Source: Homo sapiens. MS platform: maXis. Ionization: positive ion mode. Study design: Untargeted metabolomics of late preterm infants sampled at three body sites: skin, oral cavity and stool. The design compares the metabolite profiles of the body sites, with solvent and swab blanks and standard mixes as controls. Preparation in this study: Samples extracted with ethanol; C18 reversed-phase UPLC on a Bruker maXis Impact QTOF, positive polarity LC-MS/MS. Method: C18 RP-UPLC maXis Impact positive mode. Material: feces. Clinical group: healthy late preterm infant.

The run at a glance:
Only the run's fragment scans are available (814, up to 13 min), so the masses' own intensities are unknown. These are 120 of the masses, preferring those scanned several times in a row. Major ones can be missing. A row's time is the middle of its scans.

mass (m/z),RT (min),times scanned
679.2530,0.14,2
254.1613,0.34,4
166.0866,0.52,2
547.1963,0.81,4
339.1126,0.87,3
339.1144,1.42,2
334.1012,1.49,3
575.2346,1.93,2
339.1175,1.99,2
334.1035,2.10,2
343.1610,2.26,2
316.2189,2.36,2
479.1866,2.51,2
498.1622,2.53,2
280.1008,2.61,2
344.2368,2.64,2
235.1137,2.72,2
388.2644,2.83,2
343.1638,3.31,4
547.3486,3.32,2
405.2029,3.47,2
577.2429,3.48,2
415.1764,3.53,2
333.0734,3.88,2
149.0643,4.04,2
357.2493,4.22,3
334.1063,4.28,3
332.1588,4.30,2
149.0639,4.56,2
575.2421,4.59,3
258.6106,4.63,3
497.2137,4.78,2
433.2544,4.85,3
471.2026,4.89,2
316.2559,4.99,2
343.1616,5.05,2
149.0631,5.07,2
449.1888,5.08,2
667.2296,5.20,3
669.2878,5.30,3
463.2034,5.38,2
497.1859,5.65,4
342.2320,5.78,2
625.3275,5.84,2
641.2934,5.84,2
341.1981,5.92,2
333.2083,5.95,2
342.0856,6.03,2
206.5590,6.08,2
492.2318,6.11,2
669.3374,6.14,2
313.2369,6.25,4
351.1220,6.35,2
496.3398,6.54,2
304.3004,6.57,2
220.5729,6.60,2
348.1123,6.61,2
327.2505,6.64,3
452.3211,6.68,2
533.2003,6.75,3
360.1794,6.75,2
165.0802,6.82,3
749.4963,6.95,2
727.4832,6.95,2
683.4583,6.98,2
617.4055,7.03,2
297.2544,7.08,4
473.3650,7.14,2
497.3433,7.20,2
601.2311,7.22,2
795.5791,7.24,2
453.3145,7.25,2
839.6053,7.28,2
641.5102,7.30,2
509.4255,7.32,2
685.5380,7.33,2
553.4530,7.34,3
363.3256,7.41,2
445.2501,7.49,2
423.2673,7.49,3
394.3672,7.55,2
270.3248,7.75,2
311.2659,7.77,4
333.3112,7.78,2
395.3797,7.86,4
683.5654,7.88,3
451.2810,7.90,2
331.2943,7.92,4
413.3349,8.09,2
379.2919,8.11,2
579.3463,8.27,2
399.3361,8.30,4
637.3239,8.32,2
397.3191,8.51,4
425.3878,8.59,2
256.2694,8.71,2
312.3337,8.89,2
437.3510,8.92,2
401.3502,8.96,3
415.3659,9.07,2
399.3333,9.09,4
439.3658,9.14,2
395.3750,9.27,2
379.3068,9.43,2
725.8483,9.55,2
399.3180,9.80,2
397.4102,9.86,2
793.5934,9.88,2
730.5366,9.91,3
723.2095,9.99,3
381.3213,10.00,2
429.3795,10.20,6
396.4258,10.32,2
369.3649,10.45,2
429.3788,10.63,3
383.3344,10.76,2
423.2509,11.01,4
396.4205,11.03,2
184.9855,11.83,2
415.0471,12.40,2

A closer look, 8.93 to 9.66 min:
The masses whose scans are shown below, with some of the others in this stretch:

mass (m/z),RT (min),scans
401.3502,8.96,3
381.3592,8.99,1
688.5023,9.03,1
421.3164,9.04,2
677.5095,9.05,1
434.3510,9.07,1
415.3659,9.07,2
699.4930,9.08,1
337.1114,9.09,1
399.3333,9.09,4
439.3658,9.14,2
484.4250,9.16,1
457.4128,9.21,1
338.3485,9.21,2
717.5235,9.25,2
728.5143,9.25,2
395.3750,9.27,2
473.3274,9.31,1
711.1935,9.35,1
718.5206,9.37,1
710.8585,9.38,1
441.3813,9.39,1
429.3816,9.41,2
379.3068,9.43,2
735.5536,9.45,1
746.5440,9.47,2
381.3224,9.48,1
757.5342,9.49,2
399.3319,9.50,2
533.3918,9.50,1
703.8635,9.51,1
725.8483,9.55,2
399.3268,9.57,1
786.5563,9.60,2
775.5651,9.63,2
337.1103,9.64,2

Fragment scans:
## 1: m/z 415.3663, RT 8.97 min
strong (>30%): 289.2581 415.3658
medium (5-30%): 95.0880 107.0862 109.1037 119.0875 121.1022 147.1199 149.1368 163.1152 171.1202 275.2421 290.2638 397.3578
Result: Precursor loses H2O to 397.3578. Small ions: 121.1022 C9H13+. Formula: undetermined. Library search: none.

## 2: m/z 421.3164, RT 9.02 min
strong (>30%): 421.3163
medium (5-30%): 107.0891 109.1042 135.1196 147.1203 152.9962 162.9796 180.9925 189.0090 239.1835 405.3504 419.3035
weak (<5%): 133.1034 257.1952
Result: Formula: undetermined. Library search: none.

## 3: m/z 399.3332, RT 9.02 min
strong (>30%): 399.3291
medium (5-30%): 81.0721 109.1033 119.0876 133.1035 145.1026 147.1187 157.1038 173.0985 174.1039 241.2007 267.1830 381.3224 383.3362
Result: Precursor loses H2O to 381.3224. Formula: undetermined. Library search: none.

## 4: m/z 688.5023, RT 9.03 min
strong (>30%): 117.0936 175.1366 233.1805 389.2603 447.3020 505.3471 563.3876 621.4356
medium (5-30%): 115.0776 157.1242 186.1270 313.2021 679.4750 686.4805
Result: Tentative composition C37H70NO10+. Another ion of the same compound would help confirm this.

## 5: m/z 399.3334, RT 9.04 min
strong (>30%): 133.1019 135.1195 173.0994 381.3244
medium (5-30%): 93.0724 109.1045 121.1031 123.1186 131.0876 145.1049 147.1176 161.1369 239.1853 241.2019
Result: Precursor loses H2O to 381.3244. Small ions: 123.1186 C9H15+, 121.1031 C9H13+. Formula: undetermined. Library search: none.

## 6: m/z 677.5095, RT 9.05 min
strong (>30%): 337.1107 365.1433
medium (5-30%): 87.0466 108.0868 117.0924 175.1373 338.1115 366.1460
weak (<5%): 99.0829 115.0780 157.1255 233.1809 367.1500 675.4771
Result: Tentative composition C37H70N2NaO7+. This scan alone may not settle the call.

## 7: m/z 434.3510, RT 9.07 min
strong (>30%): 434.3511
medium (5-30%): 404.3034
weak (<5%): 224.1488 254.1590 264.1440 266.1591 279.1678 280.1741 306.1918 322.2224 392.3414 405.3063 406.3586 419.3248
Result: Precursor loses C2H2O to 392.3414. Tentative formulas, best first: C23H48NO6+, score 0.20. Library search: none.

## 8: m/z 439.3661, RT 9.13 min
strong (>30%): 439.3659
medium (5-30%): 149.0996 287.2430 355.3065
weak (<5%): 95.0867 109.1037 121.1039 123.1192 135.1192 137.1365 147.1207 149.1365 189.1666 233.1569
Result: Small ions: 95.0867 C7H11+. Formula: undetermined. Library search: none.

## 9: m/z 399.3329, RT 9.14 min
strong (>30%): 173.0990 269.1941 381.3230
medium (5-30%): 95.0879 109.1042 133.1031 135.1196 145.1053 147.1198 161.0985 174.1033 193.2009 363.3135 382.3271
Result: Precursor loses H2O to 381.3230, 2 H2O to 363.3135. Formula: undetermined. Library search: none.

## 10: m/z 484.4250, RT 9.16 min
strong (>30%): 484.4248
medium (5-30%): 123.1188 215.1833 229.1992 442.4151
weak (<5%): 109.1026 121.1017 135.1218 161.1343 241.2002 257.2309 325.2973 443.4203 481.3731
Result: Precursor loses C2H2O to 442.4151. Small ions: 123.1188 C9H15+, 109.1026 C8H13+. Formula: undetermined. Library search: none.

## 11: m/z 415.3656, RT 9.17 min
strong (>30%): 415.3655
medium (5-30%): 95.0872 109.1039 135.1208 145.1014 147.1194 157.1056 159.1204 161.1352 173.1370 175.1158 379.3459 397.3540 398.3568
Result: Precursor loses H2O to 397.3540, 2 H2O to 379.3459. Small ions: 95.0872 C7H11+. Formula: undetermined. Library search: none.

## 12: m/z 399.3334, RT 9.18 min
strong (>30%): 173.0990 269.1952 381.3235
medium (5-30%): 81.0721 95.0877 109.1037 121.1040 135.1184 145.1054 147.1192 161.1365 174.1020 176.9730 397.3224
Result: Precursor loses H2O to 381.3235. Small ions: 135.1184 C10H15+. Formula: undetermined. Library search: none.

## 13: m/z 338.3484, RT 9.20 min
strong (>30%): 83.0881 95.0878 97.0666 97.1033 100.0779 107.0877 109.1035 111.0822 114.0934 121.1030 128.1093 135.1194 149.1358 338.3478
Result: Small ions: 121.1030 C9H13+, 114.0934 C6H12NO+, 111.0822 C7H11O+, 97.0666 C6H9O+. Formula: undetermined. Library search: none.

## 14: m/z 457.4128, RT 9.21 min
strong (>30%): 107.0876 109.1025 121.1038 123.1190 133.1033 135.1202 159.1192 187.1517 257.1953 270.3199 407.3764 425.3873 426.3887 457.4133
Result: Tentative composition C30H53N2O+. Some main peaks are unassigned, so the spectrum may be mixed.

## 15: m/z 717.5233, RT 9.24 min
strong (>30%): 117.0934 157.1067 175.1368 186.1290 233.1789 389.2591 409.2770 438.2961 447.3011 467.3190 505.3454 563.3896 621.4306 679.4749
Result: Formula: undetermined. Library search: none.

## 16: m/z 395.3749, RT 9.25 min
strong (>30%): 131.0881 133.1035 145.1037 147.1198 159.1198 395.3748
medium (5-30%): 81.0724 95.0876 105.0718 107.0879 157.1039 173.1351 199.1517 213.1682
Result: Small ions: 95.0876 C7H11+. Formula: undetermined. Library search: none.

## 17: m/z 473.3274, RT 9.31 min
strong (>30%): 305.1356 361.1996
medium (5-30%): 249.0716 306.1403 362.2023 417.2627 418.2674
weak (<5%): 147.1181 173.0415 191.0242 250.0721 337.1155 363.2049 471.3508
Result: Precursor loses C4H8 to 417.2627. Formula: undetermined. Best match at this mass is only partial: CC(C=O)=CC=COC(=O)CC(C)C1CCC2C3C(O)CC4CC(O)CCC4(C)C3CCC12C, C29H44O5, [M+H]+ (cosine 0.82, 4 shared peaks).

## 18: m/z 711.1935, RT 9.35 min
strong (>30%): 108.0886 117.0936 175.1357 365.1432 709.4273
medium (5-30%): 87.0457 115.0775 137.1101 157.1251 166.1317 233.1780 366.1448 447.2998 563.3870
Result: Small ions: 115.0775 C6H11O2+, 87.0457 C4H7O2+. Formula: undetermined. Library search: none.

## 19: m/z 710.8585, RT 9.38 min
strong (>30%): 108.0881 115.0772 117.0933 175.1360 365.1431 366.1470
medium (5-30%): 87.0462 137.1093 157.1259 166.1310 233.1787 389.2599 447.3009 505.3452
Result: Small ions: 137.1093 C8H13N2+, 115.0772 C6H11O2+. Formula: undetermined. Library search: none.

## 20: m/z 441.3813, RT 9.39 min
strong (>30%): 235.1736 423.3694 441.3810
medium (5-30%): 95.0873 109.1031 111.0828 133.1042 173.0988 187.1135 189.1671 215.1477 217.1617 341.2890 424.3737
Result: Precursor loses H2O to 423.3694. Small ions: 109.1031 C8H13+, 95.0873 C7H11+. Formula: undetermined. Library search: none.

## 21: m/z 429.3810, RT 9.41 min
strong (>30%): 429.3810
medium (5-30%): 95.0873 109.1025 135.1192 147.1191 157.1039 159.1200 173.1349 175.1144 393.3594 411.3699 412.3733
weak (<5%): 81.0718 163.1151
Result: Precursor loses H2O to 411.3699, 2 H2O to 393.3594. Small ions: 109.1025 C8H13+, 95.0873 C7H11+, 81.0718 C6H9+. Formula: undetermined. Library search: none.

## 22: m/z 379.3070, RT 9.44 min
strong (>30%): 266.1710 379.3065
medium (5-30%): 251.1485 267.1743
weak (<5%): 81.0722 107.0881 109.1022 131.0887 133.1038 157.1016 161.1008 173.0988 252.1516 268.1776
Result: Tentative formulas, best first: C20H43O6+, score 0.26. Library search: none.

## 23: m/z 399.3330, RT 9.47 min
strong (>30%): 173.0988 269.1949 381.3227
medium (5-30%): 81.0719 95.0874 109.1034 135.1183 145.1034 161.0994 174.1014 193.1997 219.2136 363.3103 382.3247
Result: Precursor loses H2O to 381.3227, 2 H2O to 363.3103. Small ions: 135.1183 C10H15+, 95.0874 C7H11+, 81.0719 C6H9+. Formula: undetermined. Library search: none.

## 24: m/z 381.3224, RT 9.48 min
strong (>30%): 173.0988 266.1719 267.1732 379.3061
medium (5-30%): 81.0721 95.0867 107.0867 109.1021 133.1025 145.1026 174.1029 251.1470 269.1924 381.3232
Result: Small ions: 109.1021 C8H13+, 107.0867 C8H11+, 95.0867 C7H11+. Formula: undetermined. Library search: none.

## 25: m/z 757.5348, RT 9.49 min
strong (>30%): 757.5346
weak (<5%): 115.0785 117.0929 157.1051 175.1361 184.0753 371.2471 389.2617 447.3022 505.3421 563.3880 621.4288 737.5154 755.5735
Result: Tentative composition C42H75N2NaO6P+. Another ion of the same compound would help confirm this.
Peaks: m/z 757.5346 C42H75N2NaO6P+ (precursor) | m/z 117.0929 C6H13O2+

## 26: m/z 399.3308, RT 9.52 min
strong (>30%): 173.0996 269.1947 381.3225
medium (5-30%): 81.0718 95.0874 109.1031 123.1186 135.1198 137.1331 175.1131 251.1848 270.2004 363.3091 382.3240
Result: Tentative composition C27H43O2+. This scan alone may not settle the call.

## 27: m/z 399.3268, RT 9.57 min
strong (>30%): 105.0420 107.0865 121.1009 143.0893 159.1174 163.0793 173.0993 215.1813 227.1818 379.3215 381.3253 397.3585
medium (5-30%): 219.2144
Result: The ion is C27H43O2+. This scan alone may not settle the call.

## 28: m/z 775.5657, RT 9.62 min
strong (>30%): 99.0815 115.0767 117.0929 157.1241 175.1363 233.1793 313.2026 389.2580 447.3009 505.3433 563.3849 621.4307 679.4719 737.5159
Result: Small ions: 157.1241 C9H17O2+, 117.0929 C6H13O2+. Formula: undetermined. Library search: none.

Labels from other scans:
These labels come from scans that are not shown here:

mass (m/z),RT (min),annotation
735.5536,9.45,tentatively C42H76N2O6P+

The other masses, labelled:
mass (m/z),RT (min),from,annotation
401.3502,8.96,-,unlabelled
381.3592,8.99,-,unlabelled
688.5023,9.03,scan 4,tentatively C37H70NO10+
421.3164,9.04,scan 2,unlabelled
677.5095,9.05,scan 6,tentatively C37H70N2NaO7+
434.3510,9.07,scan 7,unlabelled
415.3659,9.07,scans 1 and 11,unlabelled
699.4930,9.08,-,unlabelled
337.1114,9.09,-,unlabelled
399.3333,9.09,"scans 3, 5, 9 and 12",unlabelled
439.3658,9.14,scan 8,unlabelled
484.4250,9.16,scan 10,unlabelled
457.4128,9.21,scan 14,tentatively C30H53N2O+ (the spectrum may be mixed)
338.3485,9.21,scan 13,unlabelled
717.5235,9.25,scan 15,unlabelled
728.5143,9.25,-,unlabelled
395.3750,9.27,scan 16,unlabelled
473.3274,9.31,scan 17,unlabelled
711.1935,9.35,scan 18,unlabelled
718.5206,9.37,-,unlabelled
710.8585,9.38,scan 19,unlabelled
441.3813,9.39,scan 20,unlabelled
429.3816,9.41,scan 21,unlabelled
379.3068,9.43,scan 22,unlabelled
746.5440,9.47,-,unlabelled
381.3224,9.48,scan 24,unlabelled
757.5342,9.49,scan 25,tentatively C42H75N2NaO6P+
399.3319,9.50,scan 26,tentatively C27H43O2+
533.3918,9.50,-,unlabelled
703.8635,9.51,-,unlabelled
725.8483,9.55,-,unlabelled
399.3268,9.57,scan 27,probably C27H43O2+
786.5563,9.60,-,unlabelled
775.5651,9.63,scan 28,unlabelled
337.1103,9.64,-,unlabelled